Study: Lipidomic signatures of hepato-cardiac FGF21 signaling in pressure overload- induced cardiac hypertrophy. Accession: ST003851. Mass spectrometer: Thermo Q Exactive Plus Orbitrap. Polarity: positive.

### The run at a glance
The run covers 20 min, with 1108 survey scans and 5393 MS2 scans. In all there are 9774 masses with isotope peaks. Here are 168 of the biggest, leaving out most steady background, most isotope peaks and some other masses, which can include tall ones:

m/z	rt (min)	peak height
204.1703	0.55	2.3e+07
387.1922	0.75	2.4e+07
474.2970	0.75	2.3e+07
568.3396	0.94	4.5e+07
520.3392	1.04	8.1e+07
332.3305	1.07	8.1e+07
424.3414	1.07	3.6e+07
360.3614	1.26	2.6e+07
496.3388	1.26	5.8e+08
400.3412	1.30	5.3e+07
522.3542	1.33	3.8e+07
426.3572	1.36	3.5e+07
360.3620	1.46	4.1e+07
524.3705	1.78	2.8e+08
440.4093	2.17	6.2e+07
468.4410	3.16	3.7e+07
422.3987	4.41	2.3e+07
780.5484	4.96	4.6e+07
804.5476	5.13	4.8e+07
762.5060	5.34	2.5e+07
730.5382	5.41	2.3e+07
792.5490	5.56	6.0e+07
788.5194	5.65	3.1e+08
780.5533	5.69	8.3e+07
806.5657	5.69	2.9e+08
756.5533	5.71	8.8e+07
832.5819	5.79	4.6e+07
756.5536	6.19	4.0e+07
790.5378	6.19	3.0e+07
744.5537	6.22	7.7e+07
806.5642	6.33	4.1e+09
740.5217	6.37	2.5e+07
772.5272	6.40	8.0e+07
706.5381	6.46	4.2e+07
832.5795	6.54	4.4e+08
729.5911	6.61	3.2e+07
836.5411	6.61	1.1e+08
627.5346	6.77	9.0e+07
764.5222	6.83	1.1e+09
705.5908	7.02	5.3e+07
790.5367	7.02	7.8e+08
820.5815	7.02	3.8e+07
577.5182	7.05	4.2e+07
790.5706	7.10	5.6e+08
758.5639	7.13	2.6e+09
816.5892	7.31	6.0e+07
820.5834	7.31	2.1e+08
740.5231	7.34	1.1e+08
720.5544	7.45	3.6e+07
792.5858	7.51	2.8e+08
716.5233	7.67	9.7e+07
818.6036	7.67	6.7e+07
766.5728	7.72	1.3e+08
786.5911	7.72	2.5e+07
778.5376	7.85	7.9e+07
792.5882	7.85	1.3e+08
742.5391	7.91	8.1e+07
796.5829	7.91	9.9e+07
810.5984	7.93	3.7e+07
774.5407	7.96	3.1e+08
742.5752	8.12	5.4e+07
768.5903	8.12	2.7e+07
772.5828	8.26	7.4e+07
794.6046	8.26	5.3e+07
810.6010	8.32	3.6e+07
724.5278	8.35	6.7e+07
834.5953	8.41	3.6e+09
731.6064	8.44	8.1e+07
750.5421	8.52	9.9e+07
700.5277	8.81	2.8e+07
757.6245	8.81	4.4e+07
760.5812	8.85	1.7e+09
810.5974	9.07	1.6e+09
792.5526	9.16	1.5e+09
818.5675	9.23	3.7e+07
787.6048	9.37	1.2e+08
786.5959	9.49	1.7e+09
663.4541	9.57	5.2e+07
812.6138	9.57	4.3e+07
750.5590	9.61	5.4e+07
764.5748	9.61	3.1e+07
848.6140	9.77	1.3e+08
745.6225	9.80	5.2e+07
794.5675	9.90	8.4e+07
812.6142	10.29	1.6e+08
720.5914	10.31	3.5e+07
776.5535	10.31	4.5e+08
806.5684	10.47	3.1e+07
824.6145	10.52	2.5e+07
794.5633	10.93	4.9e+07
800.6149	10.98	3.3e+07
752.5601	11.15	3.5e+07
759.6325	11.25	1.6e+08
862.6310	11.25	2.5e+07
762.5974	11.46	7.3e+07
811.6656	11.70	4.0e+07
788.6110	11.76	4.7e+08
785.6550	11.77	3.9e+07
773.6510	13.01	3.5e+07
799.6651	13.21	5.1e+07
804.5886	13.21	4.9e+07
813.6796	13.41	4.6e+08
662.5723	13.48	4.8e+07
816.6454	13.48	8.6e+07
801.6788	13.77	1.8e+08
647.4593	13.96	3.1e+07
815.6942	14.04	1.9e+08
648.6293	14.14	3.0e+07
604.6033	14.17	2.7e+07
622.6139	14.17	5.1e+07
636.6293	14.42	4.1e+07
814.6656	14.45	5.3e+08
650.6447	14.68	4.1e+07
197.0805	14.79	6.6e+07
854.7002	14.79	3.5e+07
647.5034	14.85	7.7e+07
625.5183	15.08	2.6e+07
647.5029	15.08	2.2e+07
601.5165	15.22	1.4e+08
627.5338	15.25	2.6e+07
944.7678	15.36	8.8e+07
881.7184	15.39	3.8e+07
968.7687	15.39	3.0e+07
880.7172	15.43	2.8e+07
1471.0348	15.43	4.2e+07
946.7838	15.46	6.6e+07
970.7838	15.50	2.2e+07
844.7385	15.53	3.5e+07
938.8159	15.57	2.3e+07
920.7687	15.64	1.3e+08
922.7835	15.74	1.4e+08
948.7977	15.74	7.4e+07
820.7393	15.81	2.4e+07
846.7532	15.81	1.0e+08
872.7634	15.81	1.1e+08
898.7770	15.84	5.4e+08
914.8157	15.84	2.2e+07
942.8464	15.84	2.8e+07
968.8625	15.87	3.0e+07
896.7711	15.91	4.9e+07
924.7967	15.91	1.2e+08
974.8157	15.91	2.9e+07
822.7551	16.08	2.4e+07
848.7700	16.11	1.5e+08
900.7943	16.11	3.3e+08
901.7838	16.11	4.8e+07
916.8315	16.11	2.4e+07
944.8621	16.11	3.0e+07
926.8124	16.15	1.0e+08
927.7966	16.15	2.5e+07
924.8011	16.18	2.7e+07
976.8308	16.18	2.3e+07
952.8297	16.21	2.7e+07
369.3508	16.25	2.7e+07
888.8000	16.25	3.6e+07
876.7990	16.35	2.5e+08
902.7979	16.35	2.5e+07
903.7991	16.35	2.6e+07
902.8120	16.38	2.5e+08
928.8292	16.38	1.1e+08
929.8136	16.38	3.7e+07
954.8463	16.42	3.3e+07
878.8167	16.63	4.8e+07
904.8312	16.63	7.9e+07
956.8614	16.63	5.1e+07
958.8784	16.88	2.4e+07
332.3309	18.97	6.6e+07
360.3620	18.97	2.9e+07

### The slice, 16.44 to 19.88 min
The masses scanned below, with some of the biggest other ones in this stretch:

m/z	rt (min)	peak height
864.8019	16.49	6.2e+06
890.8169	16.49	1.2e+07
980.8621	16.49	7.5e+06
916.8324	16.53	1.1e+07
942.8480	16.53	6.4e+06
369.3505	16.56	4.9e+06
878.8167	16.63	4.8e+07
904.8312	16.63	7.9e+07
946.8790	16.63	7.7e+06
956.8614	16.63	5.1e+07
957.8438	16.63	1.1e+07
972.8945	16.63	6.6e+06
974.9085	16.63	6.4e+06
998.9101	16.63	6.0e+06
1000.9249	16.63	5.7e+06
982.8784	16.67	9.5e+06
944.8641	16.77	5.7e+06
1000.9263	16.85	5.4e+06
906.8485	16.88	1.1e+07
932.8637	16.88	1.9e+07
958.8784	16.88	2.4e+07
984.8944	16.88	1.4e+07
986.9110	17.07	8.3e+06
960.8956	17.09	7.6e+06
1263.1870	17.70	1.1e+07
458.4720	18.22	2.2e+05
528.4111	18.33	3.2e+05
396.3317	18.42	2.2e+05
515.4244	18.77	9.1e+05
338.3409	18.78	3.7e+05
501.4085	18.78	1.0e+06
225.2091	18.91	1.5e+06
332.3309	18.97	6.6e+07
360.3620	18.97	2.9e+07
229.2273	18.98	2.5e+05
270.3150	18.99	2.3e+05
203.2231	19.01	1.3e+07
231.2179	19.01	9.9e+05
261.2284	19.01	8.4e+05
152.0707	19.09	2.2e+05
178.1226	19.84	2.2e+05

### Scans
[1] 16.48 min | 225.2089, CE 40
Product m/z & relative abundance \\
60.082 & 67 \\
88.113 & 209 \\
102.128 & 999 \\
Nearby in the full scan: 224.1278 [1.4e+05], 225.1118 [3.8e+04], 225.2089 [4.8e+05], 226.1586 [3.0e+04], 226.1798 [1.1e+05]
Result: Small ions: 102.128 C6H16N+, 88.113 C5H14N+, 60.082 C3H10N+.

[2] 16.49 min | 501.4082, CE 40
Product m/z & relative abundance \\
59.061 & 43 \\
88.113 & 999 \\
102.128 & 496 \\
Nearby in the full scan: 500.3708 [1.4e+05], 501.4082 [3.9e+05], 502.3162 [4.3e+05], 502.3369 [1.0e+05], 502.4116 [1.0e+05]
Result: Best ion formula, uncertain: C24H57N2O8+. This ion alone may not settle the call. Confidence 0.63.
Peak assignments:
  102.128: C6H16N+
  88.113: C5H14N+
  59.061: C2H7N2+

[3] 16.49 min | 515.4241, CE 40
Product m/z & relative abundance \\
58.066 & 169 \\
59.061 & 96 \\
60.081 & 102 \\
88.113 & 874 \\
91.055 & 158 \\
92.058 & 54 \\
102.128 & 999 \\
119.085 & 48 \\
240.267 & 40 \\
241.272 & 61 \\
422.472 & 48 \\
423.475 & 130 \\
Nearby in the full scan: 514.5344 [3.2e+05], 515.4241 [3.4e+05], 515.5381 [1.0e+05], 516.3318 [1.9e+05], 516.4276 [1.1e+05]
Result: Small ions: 102.128 C6H16N+, 91.055 C7H7+, 88.113 C5H14N+, 60.081 C3H10N+, 59.061 C2H7N2+, 58.066 C3H8N+. Candidate ion formulas, none certain: C29H59N2O3S+ 0.26.

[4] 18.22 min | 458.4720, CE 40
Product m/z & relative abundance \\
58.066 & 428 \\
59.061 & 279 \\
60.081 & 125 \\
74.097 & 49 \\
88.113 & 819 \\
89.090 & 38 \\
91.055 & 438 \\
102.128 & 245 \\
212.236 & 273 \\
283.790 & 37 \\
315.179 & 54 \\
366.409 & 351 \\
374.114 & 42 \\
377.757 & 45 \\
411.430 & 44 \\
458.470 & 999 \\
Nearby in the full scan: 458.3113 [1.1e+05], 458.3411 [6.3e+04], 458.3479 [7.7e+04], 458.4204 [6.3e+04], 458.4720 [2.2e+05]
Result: C32H60N+; most likely C32H60N as [M]+. No structure assigned. Confidence 0.91. Likely class: Benzene and substituted derivatives.
Peak assignments:
  458.470: C32H60N+ precursor
  366.409: C25H52N+ loss of C7H8
  102.128: C6H16N+
  91.055: C7H7+
  88.113: C5H14N+
  74.097: C4H12N+
  60.081: C3H10N+
  58.066: C3H8N+

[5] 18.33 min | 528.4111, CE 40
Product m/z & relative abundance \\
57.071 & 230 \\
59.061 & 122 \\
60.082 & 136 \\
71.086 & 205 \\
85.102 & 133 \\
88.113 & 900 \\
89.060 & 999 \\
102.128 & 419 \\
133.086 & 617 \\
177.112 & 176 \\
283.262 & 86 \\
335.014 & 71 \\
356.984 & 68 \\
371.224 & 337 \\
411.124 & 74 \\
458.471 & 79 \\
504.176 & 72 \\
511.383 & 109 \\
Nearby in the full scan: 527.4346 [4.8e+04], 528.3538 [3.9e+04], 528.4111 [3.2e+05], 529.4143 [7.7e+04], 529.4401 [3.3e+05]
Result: Composition C26H58NO9+; not identified further. Confidence 0.92. Likely class: Organooxygen compounds.
Peak assignments:
  511.383: C26H55O9+ loss of NH3
  283.262: C18H35O2+
  177.112: C8H17O4+
  133.086: C6H13O3+
  89.060: C4H9O2+
  85.102: C6H13+
  71.086: C5H11+
  57.071: C4H9+

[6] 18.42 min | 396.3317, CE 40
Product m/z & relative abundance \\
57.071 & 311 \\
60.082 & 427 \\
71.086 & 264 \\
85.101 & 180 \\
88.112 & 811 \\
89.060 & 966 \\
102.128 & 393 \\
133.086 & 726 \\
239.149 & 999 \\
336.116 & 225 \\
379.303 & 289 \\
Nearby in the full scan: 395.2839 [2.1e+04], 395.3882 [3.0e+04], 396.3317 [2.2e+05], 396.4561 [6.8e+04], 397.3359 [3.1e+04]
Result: Composition C20H46NO6+; not identified further. Confidence 0.98. Likely class: Organooxygen compounds.
Peak assignments:
  239.149: C10H23O6+ loss of C10H23N
  133.086: C6H13O3+
  89.060: C4H9O2+
  85.101: C6H13+
  71.086: C5H11+
  57.071: C4H9+

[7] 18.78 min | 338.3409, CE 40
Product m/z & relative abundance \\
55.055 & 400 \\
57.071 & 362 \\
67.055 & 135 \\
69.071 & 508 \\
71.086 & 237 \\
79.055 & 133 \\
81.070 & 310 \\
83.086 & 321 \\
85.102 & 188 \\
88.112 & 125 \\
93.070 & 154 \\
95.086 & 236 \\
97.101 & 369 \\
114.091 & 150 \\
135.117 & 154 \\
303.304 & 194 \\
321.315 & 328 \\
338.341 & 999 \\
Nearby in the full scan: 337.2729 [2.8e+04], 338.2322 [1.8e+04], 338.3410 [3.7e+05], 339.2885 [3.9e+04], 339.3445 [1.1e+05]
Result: [M+H]+ of FA 22:1 amide, C22H43NO. Confidence 0.94.
Peak assignments:
  338.341: C22H44NO+ precursor
  321.315: C22H41O+ loss of NH3
  303.304: C22H39+ loss of H2O + NH3
  135.117: C10H15+
  114.091: C6H12NO+
  97.101: C7H13+
  95.086: C7H11+
  93.070: C7H9+
  88.112: C5H14N+
  85.102: C6H13+
  83.086: C6H11+
  81.070: C6H9+
  79.055: C6H7+
  71.086: C5H11+
  69.071: C5H9+
  67.055: C5H7+
  57.071: C4H9+
  55.055: C4H7+

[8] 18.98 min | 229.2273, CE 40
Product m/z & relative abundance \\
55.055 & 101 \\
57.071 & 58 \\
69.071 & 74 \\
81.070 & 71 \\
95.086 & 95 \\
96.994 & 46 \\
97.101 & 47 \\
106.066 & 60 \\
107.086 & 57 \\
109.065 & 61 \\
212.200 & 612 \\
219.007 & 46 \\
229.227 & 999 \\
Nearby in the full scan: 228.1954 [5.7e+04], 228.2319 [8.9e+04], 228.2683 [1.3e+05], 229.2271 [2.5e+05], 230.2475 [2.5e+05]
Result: C13H29N2O+; most likely C13H28N2O as [M+H]+. No structure assigned. Confidence 0.77.
Peak assignments:
  229.227: C13H29N2O+ precursor
  212.200: C13H26NO+ loss of NH3
  109.065: C7H9O+
  107.086: C8H11+
  97.101: C7H13+ loss of C6H16N2O
  95.086: C7H11+
  81.070: C6H9+
  69.071: C5H9+ loss of C8H20N2O
  57.071: C4H9+ loss of C9H20N2O
  55.055: C4H7+ loss of C9H22N2O

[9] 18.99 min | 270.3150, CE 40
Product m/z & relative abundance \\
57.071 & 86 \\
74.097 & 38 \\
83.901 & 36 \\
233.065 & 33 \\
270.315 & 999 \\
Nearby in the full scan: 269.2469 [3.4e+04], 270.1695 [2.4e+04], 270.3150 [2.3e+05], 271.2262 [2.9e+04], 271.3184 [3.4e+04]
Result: Composition C18H40N+; not identified further. Confidence 1.00. Likely class: Organonitrogen compounds.
Peak assignments:
  270.315: C18H40N+ precursor
  74.097: C4H12N+ loss of C14H28
  57.071: C4H9+

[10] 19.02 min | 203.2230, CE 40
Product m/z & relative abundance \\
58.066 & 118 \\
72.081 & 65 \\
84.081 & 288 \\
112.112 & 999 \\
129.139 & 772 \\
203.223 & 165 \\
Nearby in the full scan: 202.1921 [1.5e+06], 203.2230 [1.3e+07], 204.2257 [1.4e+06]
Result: Neutral formula C10H26N4 ([M+H]+); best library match Spermine, SMILES NCCCNCCCCNCCCN. Compound class: Organic nitrogen compounds / Organonitrogen compounds.
Peak assignments:
  203.223: C10H27N4+ precursor
  129.139: C7H17N2+ (*CCCCNCCCN)
  84.081: C5H10N+
  72.081: C4H10N+ loss of C6H17N3
  58.066: C3H8N+ loss of C7H19N3

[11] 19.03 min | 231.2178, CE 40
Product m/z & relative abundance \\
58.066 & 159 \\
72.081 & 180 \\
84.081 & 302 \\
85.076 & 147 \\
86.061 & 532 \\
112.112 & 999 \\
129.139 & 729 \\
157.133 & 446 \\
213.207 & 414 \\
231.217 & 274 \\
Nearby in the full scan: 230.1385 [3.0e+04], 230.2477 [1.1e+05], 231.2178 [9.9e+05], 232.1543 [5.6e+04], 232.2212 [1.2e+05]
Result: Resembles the [M+H]+ spectrum of N1-acetylspermine (CC(=O)NCCCNCCCCNCCCN, m/z 245.2336); the precursor differs by -CH2. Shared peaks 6, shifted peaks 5. Ion C11H27N4O+, neutral C11H26N4O. Probably one CH2 fewer (demethylated form or lower homolog); the site is not known. Treat the relationship as a lead only.
Peak assignments:
  231.217: C11H27N4O+ precursor
  213.207: C11H25N4+ loss of H2O
  157.133: C8H17N2O+ loss of C3H10N2
  129.139: C7H17N2+ loss of C4H10N2O
  112.112: C7H14N+ loss of C4H13N3O
  86.061: C4H8NO+ loss of C7H19N3
  85.076: C4H9N2+ loss of C7H18N2O
  84.081: C5H10N+ loss of C6H17N3O
  72.081: C4H10N+ loss of C7H17N3O
  58.066: C3H8N+ loss of C8H19N3O

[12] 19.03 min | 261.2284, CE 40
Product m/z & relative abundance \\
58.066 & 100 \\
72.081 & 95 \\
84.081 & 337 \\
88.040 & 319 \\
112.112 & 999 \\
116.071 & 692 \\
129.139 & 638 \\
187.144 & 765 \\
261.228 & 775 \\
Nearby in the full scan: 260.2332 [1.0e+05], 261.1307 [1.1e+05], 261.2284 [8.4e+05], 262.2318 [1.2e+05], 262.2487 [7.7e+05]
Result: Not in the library, but it fragments like N1-acetylspermine (CC(=O)NCCCNCCCCNCCCN) offset by +15.9949 = +O. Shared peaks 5, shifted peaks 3. That gives C12H28N4O2 ([M+H]+). Likely change: an extra oxygen (hydroxylated or oxidized form). Treat the relationship as a lead only.
Peak assignments:
  261.228: C12H29N4O2+ precursor
  187.144: C9H19N2O2+ loss of C3H10N2
  129.139: C7H17N2+ loss of C5H12N2O2
  116.071: C5H10NO2+ loss of C7H19N3
  112.112: C7H14N+ loss of C5H15N3O2
  88.040: C3H6NO2+ loss of C9H23N3
  84.081: C5H10N+ loss of C7H19N3O2
  72.081: C4H10N+ loss of C8H19N3O2
  58.066: C3H8N+

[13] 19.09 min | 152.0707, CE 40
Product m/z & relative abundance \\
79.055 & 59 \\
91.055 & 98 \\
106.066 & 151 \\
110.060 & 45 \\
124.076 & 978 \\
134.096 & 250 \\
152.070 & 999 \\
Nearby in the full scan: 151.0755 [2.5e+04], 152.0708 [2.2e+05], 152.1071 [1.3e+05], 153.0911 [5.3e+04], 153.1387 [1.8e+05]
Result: C8H10NO2+; most likely C8H9NO2 as [M+H]+. No structure assigned. Confidence 0.94. Likely class: Pyridines and derivatives.
Peak assignments:
  152.070: C8H10NO2+ precursor
  124.076: C7H10NO+ loss of CO
  110.060: C6H8NO+ loss of C2H2O
  106.066: C7H8N+ loss of CH2O2
  91.055: C7H7+ loss of CH3NO2
  79.055: C6H7+ loss of C2H3NO2

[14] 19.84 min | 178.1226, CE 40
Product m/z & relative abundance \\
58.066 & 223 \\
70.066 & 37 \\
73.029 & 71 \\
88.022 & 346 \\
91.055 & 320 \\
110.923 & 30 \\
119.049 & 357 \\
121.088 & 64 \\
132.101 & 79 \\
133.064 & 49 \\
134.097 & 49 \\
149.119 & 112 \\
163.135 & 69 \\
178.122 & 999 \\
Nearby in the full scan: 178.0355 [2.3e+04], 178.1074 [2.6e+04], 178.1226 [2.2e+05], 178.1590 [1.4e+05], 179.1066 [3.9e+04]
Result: Composition C11H16NO+; not identified further. Confidence 1.00.
Candidates for C11H16NO [M]+, with the chance of each:
  trimethyl(phenacyl)azanium, C[N+](C)(C)CC(=O)c1ccccc1, p=36%
  trimethyl-(2-oxo-1-phenylethyl)azanium, C[N+](C)(C)C(C=O)c1ccccc1, p=6%
  (4-formylphenyl)methyl-trimethylazanium, C[N+](C)(C)Cc1ccc(C=O)cc1, p=5%
  not listed, p=53%
Peak assignments:
  178.122: C11H16NO+ precursor
  149.119: C10H15N+•
  134.097: C9H12N+ loss of C2H4O
  121.088: C8H11N+•
  119.049: C8H7O+ loss of C3H9N
  91.055: C7H7+ loss of C4H9NO
  70.066: C4H8N+ loss of C7H8O
  58.066: C3H8N+ loss of C8H8O

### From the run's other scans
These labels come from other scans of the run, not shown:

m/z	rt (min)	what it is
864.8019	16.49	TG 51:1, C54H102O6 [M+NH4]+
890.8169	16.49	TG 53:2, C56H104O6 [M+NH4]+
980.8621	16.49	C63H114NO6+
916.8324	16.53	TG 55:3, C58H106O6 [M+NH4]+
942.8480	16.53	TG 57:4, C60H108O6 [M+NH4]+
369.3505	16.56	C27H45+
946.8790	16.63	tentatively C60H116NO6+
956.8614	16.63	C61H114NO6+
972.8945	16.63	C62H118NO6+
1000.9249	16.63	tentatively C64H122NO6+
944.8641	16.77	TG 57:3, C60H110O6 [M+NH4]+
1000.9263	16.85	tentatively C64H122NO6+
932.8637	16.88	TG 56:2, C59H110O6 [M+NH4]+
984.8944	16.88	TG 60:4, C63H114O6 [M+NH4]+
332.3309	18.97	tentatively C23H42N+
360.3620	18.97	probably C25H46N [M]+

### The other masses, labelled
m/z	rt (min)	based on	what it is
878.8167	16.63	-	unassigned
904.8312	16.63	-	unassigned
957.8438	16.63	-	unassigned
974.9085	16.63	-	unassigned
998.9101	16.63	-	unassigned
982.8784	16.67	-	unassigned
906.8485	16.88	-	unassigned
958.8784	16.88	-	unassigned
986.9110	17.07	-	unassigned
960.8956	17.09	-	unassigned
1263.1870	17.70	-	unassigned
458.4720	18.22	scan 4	probably C32H60N [M]+
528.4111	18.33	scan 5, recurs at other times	C26H58NO9+ (perhaps background, or a peak's tail)
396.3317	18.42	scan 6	C20H46NO6+
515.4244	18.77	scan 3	unassigned
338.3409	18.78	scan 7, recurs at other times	FA 22:1 amide, C22H43NO [M+H]+, usually a lab contaminant (perhaps background, or a peak's tail)
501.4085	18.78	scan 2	tentatively C24H57N2O8+
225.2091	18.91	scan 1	unassigned
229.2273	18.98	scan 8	probably C13H28N2O [M+H]+
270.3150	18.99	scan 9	C18H40N+
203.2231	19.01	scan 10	putatively Spermine, C10H26N4 [M+H]+
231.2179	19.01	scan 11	probably C11H26N4O [M+H]+
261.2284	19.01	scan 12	probably C12H28N4O2 [M+H]+
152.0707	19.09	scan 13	probably C8H9NO2 [M+H]+
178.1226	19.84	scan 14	C11H16NO+